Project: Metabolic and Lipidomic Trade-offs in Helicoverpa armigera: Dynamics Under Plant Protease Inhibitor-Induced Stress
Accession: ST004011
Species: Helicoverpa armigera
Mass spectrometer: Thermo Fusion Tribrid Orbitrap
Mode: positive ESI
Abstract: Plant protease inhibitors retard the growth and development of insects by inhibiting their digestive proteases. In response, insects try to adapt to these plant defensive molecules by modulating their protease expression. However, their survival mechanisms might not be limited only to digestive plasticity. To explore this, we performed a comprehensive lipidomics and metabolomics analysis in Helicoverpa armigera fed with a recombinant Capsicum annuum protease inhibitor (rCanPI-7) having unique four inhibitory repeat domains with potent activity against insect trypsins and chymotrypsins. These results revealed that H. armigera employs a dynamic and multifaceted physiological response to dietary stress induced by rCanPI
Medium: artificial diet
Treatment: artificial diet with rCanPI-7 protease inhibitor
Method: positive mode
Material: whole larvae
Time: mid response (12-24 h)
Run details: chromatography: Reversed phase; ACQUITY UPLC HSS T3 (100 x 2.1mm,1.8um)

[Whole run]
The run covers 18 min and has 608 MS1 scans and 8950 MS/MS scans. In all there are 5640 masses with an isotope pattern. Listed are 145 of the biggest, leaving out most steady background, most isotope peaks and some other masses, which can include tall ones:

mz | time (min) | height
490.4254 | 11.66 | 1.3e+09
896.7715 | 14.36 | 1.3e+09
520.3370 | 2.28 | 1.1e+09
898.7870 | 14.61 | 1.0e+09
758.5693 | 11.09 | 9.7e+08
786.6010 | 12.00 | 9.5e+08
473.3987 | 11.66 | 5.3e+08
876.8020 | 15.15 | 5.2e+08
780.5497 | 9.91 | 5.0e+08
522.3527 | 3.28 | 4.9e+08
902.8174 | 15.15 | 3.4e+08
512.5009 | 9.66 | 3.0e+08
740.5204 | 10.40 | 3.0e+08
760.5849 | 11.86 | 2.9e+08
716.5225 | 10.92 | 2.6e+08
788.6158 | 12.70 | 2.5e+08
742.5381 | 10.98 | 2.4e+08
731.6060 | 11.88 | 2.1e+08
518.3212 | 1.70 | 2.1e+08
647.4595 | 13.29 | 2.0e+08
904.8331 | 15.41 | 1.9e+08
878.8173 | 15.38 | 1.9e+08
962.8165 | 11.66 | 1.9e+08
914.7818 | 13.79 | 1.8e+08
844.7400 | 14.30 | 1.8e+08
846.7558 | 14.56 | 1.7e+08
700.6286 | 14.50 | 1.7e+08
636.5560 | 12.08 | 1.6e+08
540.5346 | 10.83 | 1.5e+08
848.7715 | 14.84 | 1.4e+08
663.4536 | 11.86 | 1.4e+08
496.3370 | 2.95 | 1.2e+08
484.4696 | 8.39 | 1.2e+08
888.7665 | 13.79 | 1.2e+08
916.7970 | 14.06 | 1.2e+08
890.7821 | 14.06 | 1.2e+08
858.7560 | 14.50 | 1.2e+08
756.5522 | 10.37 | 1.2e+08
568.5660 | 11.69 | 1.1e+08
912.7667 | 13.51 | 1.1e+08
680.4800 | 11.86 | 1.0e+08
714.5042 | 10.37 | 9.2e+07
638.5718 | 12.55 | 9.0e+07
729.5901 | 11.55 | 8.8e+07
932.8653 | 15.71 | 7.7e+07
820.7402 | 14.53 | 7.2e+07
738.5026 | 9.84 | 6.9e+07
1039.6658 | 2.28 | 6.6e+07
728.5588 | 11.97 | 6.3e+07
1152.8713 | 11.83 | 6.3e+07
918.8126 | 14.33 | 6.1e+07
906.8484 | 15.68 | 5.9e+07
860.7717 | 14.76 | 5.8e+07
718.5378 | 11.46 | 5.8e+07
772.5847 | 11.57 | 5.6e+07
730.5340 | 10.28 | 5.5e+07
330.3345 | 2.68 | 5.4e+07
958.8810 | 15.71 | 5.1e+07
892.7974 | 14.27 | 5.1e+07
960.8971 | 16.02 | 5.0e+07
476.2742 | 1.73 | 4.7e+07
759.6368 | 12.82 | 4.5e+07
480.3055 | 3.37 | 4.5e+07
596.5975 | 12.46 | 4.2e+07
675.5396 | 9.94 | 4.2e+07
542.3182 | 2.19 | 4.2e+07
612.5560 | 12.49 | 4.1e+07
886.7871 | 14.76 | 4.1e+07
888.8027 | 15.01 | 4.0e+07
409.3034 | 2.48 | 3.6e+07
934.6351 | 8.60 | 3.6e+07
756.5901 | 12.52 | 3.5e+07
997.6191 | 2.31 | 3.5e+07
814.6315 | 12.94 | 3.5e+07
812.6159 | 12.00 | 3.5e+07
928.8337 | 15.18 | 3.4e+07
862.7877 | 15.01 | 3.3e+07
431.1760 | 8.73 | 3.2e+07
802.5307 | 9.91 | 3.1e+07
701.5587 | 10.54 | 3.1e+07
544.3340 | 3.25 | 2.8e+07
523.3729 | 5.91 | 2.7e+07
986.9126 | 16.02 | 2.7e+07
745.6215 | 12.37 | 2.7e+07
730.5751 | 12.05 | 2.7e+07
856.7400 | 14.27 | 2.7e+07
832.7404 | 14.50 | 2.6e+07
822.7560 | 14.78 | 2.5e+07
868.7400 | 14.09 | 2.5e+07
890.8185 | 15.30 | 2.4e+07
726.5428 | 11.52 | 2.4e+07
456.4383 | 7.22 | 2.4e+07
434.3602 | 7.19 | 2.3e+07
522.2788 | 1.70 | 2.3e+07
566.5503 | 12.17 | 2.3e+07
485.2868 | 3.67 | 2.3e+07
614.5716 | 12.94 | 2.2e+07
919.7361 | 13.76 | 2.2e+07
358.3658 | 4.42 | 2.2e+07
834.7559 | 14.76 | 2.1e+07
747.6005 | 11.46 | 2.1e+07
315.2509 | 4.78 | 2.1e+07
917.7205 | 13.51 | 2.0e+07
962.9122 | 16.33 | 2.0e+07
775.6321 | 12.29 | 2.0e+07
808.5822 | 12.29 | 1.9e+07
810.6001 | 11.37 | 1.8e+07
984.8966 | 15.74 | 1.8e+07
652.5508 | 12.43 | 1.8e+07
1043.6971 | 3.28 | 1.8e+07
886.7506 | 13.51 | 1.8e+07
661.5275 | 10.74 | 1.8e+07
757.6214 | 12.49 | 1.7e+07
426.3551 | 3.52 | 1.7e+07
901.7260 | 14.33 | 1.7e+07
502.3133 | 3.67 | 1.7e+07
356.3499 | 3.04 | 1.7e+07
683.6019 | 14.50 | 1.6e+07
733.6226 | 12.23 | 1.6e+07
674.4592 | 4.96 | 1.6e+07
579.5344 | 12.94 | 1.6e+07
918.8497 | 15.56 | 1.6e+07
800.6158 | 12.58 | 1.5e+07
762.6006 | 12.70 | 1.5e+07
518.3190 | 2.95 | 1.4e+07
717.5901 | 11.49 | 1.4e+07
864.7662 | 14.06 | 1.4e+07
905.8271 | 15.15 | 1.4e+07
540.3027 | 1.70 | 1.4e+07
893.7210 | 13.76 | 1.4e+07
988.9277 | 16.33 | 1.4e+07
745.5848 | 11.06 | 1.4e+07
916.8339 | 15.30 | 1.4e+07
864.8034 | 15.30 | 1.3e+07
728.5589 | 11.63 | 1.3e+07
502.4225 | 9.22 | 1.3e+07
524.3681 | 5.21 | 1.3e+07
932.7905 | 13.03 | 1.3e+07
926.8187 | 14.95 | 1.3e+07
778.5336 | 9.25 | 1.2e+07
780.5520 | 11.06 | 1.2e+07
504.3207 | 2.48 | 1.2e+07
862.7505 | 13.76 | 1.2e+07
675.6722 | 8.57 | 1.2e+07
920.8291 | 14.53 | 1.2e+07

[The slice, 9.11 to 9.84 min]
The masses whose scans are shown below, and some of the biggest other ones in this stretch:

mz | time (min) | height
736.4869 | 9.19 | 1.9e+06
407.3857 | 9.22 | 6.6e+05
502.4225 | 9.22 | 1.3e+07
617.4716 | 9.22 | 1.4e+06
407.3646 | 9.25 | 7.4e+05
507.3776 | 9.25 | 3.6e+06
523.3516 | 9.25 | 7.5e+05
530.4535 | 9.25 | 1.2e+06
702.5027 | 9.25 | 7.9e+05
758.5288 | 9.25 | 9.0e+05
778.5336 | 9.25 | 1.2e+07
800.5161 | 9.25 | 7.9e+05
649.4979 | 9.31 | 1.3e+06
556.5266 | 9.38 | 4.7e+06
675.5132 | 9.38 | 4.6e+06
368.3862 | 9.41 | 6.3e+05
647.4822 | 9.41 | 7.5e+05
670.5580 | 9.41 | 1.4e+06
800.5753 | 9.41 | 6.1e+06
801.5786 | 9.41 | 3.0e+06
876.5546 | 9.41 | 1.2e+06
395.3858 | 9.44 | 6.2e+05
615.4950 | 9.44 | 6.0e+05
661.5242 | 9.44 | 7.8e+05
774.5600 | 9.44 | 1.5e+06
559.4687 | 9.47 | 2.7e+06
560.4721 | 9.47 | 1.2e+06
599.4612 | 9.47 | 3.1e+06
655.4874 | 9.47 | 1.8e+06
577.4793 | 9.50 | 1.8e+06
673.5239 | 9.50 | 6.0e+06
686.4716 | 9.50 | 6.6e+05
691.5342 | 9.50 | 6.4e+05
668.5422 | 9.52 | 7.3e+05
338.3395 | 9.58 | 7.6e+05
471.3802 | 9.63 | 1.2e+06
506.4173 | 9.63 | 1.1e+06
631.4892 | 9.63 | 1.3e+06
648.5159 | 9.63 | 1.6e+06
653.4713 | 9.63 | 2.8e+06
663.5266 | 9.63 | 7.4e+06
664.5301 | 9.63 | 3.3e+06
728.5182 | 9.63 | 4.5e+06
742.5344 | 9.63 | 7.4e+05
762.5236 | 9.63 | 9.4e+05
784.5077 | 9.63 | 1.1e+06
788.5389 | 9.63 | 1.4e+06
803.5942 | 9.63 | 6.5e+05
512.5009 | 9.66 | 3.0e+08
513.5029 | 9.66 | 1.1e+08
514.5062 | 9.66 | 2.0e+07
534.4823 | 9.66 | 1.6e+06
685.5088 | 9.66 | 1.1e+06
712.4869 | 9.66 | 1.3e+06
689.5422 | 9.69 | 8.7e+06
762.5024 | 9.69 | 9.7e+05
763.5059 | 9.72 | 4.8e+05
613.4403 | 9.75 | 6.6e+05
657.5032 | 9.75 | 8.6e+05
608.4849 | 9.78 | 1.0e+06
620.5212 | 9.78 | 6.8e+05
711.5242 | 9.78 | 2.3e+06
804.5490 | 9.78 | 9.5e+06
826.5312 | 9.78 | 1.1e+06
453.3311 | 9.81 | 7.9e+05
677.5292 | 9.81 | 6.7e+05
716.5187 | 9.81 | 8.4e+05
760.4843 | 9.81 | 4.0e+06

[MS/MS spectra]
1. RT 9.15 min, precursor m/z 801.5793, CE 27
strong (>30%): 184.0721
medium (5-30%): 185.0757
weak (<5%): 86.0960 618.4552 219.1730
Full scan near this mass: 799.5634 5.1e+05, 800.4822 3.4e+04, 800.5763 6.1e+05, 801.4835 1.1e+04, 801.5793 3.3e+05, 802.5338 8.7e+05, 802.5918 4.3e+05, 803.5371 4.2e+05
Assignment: Probably PC 36:3;O, C44H82NO9P, as [M+H]+. What was isolated is the M+1 isotope of that ion. Confidence 0.79.

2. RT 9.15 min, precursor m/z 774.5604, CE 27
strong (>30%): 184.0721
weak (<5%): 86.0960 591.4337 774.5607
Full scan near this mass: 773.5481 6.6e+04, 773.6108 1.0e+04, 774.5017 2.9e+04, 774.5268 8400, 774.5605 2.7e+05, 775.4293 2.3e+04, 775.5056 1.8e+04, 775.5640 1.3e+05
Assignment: Ion C42H81NO9P+, likely [M+H]+ of C42H80NO9P; structure open. Confidence 0.85. Likely class: Glycerophospholipids.
Peak assignments: 184.0721 C5H15NO4P+; 774.5607 C42H81NO9P+ precursor

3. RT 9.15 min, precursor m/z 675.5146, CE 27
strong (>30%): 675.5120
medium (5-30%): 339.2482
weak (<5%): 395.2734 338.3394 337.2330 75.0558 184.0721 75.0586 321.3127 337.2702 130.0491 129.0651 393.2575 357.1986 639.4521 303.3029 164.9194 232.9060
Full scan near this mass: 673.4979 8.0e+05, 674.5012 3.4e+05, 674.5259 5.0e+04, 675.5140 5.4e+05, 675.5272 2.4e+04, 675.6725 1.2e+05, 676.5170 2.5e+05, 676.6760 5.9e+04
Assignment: Tentative composition C39H72NaO7+.

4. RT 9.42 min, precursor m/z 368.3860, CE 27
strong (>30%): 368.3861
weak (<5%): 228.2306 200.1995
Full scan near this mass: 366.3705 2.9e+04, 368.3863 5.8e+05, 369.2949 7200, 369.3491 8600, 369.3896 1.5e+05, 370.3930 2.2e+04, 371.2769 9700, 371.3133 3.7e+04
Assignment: Ion C24H50NO+, likely [M+H]+ of C24H49NO; structure open. Confidence 0.93.
Peak assignments: 200.1995 C12H26NO+; 228.2306 C14H30NO+; 368.3861 C24H50NO+ precursor

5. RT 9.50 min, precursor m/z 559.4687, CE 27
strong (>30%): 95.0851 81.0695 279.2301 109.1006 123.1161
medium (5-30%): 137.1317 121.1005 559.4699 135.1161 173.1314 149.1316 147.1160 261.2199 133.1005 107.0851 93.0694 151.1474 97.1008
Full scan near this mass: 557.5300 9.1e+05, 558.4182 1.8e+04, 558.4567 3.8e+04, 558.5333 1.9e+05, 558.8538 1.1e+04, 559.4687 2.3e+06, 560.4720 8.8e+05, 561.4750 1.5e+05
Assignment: Tentative composition C36H63O4+. Confidence 0.82.
Peak assignments: 81.0695 C6H9+; 93.0694 C7H9+; 95.0851 C7H11+; 97.1008 C7H13+; 107.0851 C8H11+; 109.1006 C8H13+; 121.1005 C9H13+; 123.1161 C9H15+; 133.1005 C10H13+; 135.1161 C10H15+; 137.1317 C10H17+; 147.1160 C11H15+; 149.1316 C11H17+; 151.1474 C11H19+; 173.1314 C13H17+; 261.2199 C18H29O+; 279.2301 C18H31O2+; 559.4699 C36H63O4+ precursor

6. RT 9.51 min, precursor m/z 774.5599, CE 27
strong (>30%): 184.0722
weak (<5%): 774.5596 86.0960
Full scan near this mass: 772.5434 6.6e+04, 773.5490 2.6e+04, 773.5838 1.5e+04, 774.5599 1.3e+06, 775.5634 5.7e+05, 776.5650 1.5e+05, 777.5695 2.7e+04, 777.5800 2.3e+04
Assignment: Probably PC 34:2;O, C42H80NO9P, as [M+H]+. Confidence 0.86.
Peak assignments: 184.0722 C5H15NO4P+; 774.5596 C42H81NO9P+ precursor

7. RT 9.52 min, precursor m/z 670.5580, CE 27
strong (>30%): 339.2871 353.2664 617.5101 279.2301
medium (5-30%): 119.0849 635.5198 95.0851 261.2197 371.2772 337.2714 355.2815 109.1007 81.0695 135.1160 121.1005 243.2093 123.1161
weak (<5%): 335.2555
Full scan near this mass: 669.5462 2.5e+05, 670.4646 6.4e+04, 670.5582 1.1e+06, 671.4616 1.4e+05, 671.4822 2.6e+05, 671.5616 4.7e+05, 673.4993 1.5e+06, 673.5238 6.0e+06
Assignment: Tentative composition C39H76NO7+.
Peak assignments: 81.0695 C6H9+; 95.0851 C7H11+; 109.1007 C8H13+; 119.0849 C9H11+; 121.1005 C9H13+; 123.1161 C9H15+; 135.1160 C10H15+; 243.2093 C18H27+; 261.2197 C18H29O+; 279.2301 C18H31O2+; 335.2555 C21H35O3+; 337.2714 C21H37O3+; 339.2871 C21H39O3+; 353.2664 C21H37O4+; 355.2815 C21H39O4+; 371.2772 C21H39O5+; 617.5101 C39H69O5+ (loss of 2 H2O + NH3); 635.5198 C39H71O6+ (loss of H2O + NH3)

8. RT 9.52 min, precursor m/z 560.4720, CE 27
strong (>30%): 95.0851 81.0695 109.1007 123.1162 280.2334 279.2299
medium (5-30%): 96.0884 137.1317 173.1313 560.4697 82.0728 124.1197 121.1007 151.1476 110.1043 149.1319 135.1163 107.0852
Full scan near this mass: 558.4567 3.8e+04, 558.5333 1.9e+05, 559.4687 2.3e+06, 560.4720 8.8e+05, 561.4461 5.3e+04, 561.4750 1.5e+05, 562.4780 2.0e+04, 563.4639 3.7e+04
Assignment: Tentative composition C36H63O4+. What was isolated is the M+1 isotope of that ion. Confidence 0.82.

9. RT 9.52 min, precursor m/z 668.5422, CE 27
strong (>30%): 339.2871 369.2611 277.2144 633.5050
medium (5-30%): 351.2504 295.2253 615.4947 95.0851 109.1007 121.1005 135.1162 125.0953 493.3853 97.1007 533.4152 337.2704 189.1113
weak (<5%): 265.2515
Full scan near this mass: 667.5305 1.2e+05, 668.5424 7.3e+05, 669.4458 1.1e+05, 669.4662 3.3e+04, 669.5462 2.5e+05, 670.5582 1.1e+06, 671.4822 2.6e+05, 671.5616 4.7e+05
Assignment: Tentative composition C39H74NO7+.
Peak assignments: 95.0851 C7H11+; 97.1007 C7H13+; 109.1007 C8H13+; 121.1005 C9H13+; 125.0953 C8H13O+; 135.1162 C10H15+; 189.1113 C9H17O4+; 265.2515 C18H33O+; 277.2144 C18H29O2+; 295.2253 C18H31O3+; 337.2704 C21H37O3+; 339.2871 C21H39O3+; 351.2504 C21H35O4+; 369.2611 C21H37O5+; 493.3853 C30H53O5+; 615.4947 C39H67O5+ (loss of 2 H2O + NH3); 633.5050 C39H69O6+ (loss of H2O + NH3)

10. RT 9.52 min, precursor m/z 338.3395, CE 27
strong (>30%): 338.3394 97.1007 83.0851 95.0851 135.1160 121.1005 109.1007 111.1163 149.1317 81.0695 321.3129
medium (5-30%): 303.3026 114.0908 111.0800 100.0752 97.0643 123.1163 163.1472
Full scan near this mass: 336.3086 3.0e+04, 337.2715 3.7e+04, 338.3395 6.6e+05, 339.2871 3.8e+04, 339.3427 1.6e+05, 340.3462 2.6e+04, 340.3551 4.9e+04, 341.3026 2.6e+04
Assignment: Ion C22H44NO+, likely [M+H]+ of C22H43NO; structure open. Confidence 0.98. Likely class: Fatty Acyls.
Peak assignments: 81.0695 C6H9+; 83.0851 C6H11+; 95.0851 C7H11+; 97.0643 C6H9O+; 97.1007 C7H13+; 100.0752 C5H10NO+; 109.1007 C8H13+; 111.0800 C7H11O+; 111.1163 C8H15+; 114.0908 C6H12NO+; 121.1005 C9H13+; 123.1163 C9H15+; 135.1160 C10H15+; 149.1317 C11H17+; 163.1472 C12H19+; 303.3026 C22H39+ (loss of H2O + NH3); 321.3129 C22H41O+ (loss of NH3); 338.3394 C22H44NO+ precursor

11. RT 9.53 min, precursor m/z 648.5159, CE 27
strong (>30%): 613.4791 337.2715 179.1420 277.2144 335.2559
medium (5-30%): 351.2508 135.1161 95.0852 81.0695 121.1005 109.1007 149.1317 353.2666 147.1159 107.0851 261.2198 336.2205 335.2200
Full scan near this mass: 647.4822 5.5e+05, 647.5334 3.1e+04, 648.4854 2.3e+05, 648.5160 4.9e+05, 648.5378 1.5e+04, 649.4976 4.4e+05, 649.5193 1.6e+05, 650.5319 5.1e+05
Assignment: Tentative composition C39H70NO6+.
Peak assignments: 81.0695 C6H9+; 95.0852 C7H11+; 107.0851 C8H11+; 109.1007 C8H13+; 121.1005 C9H13+; 135.1161 C10H15+; 147.1159 C11H15+; 149.1317 C11H17+; 179.1420 C12H19O+; 261.2198 C18H29O+; 277.2144 C18H29O2+; 335.2200 C20H31O4+; 335.2559 C21H35O3+; 337.2715 C21H37O3+; 351.2508 C21H35O4+; 353.2666 C21H37O4+; 613.4791 C39H65O5+ (loss of H2O + NH3)

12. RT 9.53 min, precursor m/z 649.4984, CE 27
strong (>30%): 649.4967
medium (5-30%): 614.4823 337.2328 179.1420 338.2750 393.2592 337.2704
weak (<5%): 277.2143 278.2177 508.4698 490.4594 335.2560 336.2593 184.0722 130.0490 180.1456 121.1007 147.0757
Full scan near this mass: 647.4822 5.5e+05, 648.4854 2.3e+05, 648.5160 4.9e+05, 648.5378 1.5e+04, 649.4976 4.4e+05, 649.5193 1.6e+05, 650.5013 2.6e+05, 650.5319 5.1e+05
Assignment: Tentative composition C37H70NaO7+.
Peak assignments: 121.1007 C9H13+; 147.0757 C8H12NaO+; 179.1420 C12H19O+; 393.2592 C21H38NaO5+; 649.4967 C37H70NaO7+ precursor

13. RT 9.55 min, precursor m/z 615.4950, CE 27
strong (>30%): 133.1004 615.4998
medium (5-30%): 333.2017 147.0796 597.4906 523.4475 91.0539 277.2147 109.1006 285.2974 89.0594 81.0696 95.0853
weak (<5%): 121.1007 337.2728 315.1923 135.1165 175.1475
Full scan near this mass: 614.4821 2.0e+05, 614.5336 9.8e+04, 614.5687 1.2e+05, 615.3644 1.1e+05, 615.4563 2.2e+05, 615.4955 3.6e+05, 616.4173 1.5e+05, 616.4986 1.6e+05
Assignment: Tentative composition C39H67O5+. The spectrum may be mixed.
Peak assignments: 81.0696 C6H9+; 91.0539 C7H7+; 95.0853 C7H11+; 109.1006 C8H13+; 121.1007 C9H13+; 133.1004 C10H13+; 135.1165 C10H15+; 147.0796 C10H11O+; 175.1475 C13H19+; 277.2147 C18H29O2+; 315.1923 C20H27O3+; 333.2017 C20H29O4+; 337.2728 C21H37O3+; 523.4475 C36H59O2+ (loss of C3H8O3); 597.4906 C39H65O4+ (loss of H2O); 615.4998 C39H67O5+ precursor

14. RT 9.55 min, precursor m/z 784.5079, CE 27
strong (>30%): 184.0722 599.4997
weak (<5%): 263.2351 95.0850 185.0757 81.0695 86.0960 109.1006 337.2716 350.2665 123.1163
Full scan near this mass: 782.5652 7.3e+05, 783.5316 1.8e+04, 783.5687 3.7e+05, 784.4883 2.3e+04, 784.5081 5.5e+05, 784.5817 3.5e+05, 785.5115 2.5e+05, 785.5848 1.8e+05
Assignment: A weak lead: PS 36:4, C42H74NO10P, [M+H]+. Confidence 0.53.
Peak assignments: 95.0850 C7H11+; 184.0722 C5H15NO4P+; 263.2351 C18H31O+; 599.4997 C39H67O4+

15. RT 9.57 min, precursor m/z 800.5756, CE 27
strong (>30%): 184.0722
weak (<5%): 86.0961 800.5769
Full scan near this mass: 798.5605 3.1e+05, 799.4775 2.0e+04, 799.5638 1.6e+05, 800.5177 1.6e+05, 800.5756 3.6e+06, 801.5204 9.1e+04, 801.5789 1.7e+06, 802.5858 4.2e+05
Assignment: Tentative composition C44H83NO9P+. Confidence 0.86. Likely class: Glycerophospholipids. This scan alone may not settle the call.
Peak assignments: 184.0722 C5H15NO4P+; 800.5769 C44H83NO9P+ precursor

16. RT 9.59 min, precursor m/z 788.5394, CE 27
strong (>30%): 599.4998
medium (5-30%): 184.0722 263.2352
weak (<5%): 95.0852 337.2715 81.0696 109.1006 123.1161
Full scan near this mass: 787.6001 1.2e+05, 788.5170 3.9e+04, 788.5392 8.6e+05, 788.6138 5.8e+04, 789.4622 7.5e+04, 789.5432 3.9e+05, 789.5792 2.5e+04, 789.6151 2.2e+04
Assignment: The ion is C42H79NO10P+. Confidence 0.92. Likely class: Glycerophospholipids.
Peak assignments: 95.0852 C7H11+; 184.0722 C5H15NO4P+; 263.2352 C18H31O+; 337.2715 C21H37O3+; 599.4998 C39H67O4+

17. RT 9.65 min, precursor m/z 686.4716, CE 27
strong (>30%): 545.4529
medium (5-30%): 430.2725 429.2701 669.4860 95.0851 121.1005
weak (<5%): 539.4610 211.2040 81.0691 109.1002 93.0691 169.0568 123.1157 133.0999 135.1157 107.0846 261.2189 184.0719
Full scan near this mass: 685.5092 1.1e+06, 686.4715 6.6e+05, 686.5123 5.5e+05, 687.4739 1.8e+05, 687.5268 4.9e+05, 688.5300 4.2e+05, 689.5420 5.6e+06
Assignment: Lipid PE 32:3 (C37H68NO8P, [M+H]+); chains and positions are not fixed. Confidence 0.95.
Peak assignments: 95.0851 C7H11+; 121.1005 C9H13+; 430.2725 C22H41NO5P+; 545.4529 C35H61O4+

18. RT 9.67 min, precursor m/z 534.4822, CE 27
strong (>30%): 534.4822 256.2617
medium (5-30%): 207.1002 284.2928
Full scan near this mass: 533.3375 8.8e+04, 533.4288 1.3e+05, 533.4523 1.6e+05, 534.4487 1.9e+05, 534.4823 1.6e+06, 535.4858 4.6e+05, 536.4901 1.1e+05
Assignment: The ion is C32H65NNaO3+. This ion alone may not settle the call. Confidence 0.93.
Peak assignments: 256.2617 C16H34NO+; 284.2928 C18H38NO+; 534.4822 C32H65NNaO3+ precursor

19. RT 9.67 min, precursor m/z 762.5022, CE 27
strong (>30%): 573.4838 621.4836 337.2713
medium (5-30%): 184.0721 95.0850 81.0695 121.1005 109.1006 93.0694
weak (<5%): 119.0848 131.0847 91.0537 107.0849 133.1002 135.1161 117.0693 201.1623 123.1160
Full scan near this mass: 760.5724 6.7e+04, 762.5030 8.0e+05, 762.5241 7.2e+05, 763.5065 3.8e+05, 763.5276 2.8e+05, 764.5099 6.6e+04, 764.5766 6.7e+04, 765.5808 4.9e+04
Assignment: The ion is C43H73NO8P+. Confidence 0.99. Likely class: Glycerophospholipids.
Peak assignments: 81.0695 C6H9+; 91.0537 C7H7+; 93.0694 C7H9+; 95.0850 C7H11+; 107.0849 C8H11+; 109.1006 C8H13+; 119.0848 C9H11+; 121.1005 C9H13+; 131.0847 C10H11+; 184.0721 C5H15NO4P+; 337.2713 C21H37O3+; 573.4838 C37H65O4+; 621.4836 C41H65O4+

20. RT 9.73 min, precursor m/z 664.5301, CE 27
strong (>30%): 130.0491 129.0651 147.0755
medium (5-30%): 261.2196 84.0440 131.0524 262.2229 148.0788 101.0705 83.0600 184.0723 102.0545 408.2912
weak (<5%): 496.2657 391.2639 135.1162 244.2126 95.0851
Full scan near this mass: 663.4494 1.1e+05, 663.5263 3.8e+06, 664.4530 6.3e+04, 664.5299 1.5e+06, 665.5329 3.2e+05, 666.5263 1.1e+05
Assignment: Ion C39H71N2O6+, likely [M+H]+ of C39H70N2O6; structure open. What was isolated is the M+1 isotope of that ion. Confidence 0.85.

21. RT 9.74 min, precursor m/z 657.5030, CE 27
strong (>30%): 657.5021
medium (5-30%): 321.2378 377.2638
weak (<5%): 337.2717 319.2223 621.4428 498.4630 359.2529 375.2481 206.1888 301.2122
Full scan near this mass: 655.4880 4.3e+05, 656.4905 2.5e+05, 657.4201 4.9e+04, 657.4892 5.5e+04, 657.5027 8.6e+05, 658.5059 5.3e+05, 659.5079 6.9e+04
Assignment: Ion C39H70NaO6+, likely [M+Na]+ of C39H70O6; structure open. Confidence 0.73.

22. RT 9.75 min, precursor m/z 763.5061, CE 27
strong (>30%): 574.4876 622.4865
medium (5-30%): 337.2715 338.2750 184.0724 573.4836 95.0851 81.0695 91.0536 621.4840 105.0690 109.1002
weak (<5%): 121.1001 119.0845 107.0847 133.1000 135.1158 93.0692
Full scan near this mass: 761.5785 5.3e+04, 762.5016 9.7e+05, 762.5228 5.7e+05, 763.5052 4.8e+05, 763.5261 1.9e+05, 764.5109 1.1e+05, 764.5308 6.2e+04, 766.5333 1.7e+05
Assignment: The ion is C43H73NO8P+. Confidence 0.95. Likely class: Glycerophospholipids. What was isolated is the M+1 isotope of that ion.

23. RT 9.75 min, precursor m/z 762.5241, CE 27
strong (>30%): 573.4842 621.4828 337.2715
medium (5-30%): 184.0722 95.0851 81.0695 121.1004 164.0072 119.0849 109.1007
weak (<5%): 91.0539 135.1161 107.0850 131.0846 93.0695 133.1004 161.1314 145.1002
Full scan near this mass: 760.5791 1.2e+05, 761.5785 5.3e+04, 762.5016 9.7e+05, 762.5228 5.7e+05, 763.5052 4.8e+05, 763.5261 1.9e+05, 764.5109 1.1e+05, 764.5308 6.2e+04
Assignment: Ion C40H77NO10P+, likely [M+NH4]+ of C40H73O10P; structure open. Confidence 0.92. Likely class: Glycerophospholipids.
Peak assignments: 81.0695 C6H9+; 91.0539 C7H7+; 93.0695 C7H9+; 95.0851 C7H11+; 107.0850 C8H11+; 109.1007 C8H13+; 119.0849 C9H11+; 121.1004 C9H13+; 131.0846 C10H11+; 133.1004 C10H13+; 135.1161 C10H15+; 184.0722 C5H15NO4P+; 337.2715 C21H37O3+; 573.4842 C37H65O4+; 621.4828 C34H70O7P+

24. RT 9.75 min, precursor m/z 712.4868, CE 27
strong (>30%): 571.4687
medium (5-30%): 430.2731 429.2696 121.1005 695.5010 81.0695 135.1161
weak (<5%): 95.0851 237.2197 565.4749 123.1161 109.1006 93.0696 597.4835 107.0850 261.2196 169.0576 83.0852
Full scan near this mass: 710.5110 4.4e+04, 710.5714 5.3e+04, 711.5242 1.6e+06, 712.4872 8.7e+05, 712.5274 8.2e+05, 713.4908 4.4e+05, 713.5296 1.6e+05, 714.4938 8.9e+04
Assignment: Ion C39H71NO8P+, likely [M+H]+ of C39H70NO8P; structure open. Confidence 0.98.
Peak assignments: 81.0695 C6H9+; 95.0851 C7H11+; 121.1005 C9H13+; 135.1161 C10H15+; 571.4687 C37H63O4+

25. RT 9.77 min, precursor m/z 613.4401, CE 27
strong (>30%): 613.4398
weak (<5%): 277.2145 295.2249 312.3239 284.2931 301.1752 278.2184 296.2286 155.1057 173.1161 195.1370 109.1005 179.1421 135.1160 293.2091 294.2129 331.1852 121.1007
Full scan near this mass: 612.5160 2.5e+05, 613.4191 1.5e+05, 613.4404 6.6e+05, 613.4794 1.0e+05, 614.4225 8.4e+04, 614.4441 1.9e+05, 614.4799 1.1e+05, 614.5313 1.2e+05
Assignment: [M+Na]+ of C36H62O6; a weak lead is CCCCCCCCCCCCCCCC(=O)OCC(O)COC(=O)CCc1cc(C(C)(C)C)c(O)c(C(C)(C)C)c1 or something close to it. This ion alone may not settle the call. Confidence 0.62.
Peak assignments: 109.1005 C8H13+; 121.1007 C9H13+; 135.1160 C10H15+; 155.1057 C9H15O2+; 173.1161 C9H17O3+; 179.1421 C12H19O+; 195.1370 C12H19O2+; 613.4398 C36H62NaO6+ precursor

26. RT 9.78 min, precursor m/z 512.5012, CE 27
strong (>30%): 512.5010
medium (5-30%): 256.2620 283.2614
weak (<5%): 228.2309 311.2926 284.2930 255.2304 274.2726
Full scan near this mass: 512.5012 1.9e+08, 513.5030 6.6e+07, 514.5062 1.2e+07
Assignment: The ion is C32H66NO3+. Confidence 0.99.
Peak assignments: 228.2309 C14H30NO+; 255.2304 C16H31O2+; 256.2620 C16H34NO+; 274.2726 C16H36NO2+; 283.2614 C18H35O2+; 284.2930 C18H38NO+; 311.2926 C20H39O2+; 512.5010 C32H66NO3+ precursor

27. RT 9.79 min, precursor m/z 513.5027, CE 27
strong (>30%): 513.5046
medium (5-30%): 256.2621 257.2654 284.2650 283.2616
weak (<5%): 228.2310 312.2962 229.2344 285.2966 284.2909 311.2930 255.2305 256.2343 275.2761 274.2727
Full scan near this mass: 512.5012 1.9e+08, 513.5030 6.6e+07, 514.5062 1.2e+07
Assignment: The ion is C32H66NO3+. What was isolated is the M+1 isotope of that ion.

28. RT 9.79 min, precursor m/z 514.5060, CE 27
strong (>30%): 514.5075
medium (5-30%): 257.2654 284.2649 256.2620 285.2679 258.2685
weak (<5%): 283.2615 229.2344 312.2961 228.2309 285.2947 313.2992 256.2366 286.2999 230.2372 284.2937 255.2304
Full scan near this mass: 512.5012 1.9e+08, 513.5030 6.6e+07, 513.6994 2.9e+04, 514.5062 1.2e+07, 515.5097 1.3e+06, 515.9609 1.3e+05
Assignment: Tentative composition C32H66NO3+. What was isolated is the M+2 isotope of that ion.

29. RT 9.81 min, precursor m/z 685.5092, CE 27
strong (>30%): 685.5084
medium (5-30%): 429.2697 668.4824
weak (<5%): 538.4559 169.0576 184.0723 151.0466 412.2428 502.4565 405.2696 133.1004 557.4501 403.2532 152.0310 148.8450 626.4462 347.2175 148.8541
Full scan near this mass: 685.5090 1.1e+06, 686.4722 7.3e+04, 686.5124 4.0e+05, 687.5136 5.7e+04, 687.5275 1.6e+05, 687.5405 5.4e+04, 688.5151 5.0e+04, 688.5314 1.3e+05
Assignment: Ion C39H70N2NaO6+, likely [M+Na]+ of C39H70N2O6; structure open. Confidence 0.82. Likely class: Carboxylic acids and derivatives.
Candidates for C39H70N2O6 [M+Na]+, with the chance of each: CCCCCC=CCC=CC(CCCCCCC(=O)NC(CCC(N)=O)C(=O)O)OC(=O)CCCCCCCCCCCCCCC (in silico), p=0.11; not listed, p=0.89
Peak assignments: 133.1004 C10H13+; 151.0466 C5H8N2NaO2+; 152.0310 C5H7NNaO3+; 169.0576 C5H10N2NaO3+; 412.2428 C23H35NNaO4+; 429.2697 C23H38N2NaO4+; 668.4824 C39H67NNaO6+ (loss of NH3); 685.5084 C39H70N2NaO6+ precursor

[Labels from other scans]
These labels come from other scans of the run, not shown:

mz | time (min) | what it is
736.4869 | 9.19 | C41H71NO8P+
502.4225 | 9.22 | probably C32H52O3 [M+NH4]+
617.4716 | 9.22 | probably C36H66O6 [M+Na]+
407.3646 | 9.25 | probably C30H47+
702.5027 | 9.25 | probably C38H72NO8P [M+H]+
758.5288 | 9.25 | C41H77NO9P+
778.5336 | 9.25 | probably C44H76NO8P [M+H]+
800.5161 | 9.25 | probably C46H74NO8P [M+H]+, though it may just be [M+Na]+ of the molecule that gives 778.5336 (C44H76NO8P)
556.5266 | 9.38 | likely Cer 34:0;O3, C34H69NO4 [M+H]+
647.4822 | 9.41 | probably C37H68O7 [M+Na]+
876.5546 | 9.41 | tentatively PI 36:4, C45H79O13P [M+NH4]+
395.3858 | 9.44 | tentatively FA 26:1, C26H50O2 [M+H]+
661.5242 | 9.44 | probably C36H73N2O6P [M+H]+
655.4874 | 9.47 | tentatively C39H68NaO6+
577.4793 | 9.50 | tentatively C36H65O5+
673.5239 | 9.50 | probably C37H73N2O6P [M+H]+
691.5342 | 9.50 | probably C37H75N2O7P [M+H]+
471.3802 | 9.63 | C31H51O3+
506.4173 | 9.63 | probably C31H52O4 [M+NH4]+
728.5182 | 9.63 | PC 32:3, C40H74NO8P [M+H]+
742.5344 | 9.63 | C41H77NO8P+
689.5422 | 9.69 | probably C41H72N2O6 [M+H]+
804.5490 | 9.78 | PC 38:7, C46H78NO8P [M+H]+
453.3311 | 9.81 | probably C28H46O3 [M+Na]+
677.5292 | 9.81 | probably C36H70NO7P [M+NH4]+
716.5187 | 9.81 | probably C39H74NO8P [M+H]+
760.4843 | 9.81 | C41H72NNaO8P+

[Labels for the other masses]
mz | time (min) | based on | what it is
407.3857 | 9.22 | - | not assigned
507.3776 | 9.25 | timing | probably [M+Na]+ of the molecule that gives 502.4225 (C32H52O3)
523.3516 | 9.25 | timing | probably [M+K]+ of the molecule that gives 502.4225 (C32H52O3)
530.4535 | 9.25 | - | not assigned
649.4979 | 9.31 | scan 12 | tentatively C37H70NaO7+
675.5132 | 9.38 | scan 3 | tentatively C39H72NaO7+
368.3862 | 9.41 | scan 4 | probably C24H49NO [M+H]+
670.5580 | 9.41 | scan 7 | tentatively C39H76NO7+
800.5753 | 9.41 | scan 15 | tentatively C44H83NO9P+
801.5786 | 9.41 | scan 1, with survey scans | probably an isotope peak of 800.5753
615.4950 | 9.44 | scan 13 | tentatively C39H67O5+ (the spectrum may be mixed)
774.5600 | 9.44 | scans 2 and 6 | likely PC 34:2;O, C42H80NO9P [M+H]+
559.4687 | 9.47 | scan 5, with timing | probably [M+H-H2O]+ of the molecule that gives 577.4793 (tentatively C36H64O5)
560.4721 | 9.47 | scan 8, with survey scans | probably an isotope peak of 559.4687
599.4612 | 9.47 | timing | probably [M+Na]+ of the molecule that gives 577.4793 (tentatively C36H64O5)
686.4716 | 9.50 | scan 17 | PE 32:3, C37H68NO8P [M+H]+
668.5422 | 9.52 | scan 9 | tentatively C39H74NO7+
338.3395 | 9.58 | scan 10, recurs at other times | probably C22H43NO [M+H]+ (perhaps background, or a peak's tail)
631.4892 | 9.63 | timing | probably [M+H]+ of the molecule that gives 648.5159 (tentatively C39H66O6)
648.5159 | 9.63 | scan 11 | tentatively C39H70NO6+, which with 631.4892 and 653.4713 fits [M+NH4]+ of C39H66O6
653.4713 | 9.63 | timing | probably [M+Na]+ of the molecule that gives 648.5159 (tentatively C39H66O6)
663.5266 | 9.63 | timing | probably [M+H]+ of the molecule that gives 685.5088 (C39H70N2O6)
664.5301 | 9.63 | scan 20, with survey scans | probably an isotope peak of 663.5266
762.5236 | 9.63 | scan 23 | probably C40H73O10P [M+NH4]+
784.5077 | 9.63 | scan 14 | tentatively PS 36:4, C42H74NO10P [M+H]+
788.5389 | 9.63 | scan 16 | C42H79NO10P+
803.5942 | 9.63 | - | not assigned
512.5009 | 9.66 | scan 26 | C32H66NO3+
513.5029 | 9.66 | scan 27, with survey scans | probably an isotope peak of 512.5009
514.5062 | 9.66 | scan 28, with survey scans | probably an isotope peak of 512.5009
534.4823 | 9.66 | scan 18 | probably C32H65NNaO3+
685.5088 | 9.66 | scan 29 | probably C39H70N2O6 [M+Na]+
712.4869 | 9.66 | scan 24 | probably C39H70NO8P [M+H]+
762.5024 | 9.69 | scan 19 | C43H73NO8P+
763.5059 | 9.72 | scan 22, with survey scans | probably an isotope peak of 762.5024
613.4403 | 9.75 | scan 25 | tentatively CCCCCCCCCCCCCCCC(=O)OCC(O)COC(=O)CCc1cc(C(C)(C)C)c(O)c(C(C)(C)C)c1 or an isomer, C36H62O6 [M+Na]+
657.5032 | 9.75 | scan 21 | probably C39H70O6 [M+Na]+
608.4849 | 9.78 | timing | probably [M+NH4]+ of the molecule that gives 613.4403 (C36H62O6)
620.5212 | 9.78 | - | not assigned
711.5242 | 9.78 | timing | probably [M+Na]+ of the molecule that gives 689.5422 (C41H72N2O6)
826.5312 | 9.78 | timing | probably [M+Na]+ of the molecule that gives 804.5490 (PC 38:7)

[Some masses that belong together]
- At 9.22 min, 3 masses probably come from one molecule, C32H52O3: 502.4225 [M+NH4]+, 507.3776 [M+Na]+ and 523.3516 [M+K]+.
- At 9.50 min, 3 masses probably come from one molecule, C36H64O5: 577.4793 [M+H]+, 599.4612 [M+Na]+ and 559.4687 [M+H-H2O]+.
- At 9.63 min, 3 masses probably come from one molecule, C39H66O6: 648.5159 [M+NH4]+, 631.4892 [M+H]+ and 653.4713 [M+Na]+.
- At 9.66 min, 2 masses probably come from one molecule, C39H70N2O6: 685.5088 [M+Na]+ and 663.5266 [M+H]+.
- At 9.69 min, 2 masses probably come from one molecule, C41H72N2O6: 689.5422 [M+H]+ and 711.5242 [M+Na]+.
- At 9.75 min, 2 masses probably come from one molecule, tentatively CCCCCCCCCCCCCCCC(=O)OCC(O)COC(=O)CCc1cc(C(C)(C)C)c(O)c(C(C)(C)C)c1 or an isomer (C36H62O6): 613.4403 [M+Na]+ and 608.4849 [M+NH4]+.
- At 9.78 min, 2 masses probably come from one molecule, PC 38:7 (C46H78NO8P): 804.5490 [M+H]+ and 826.5312 [M+Na]+.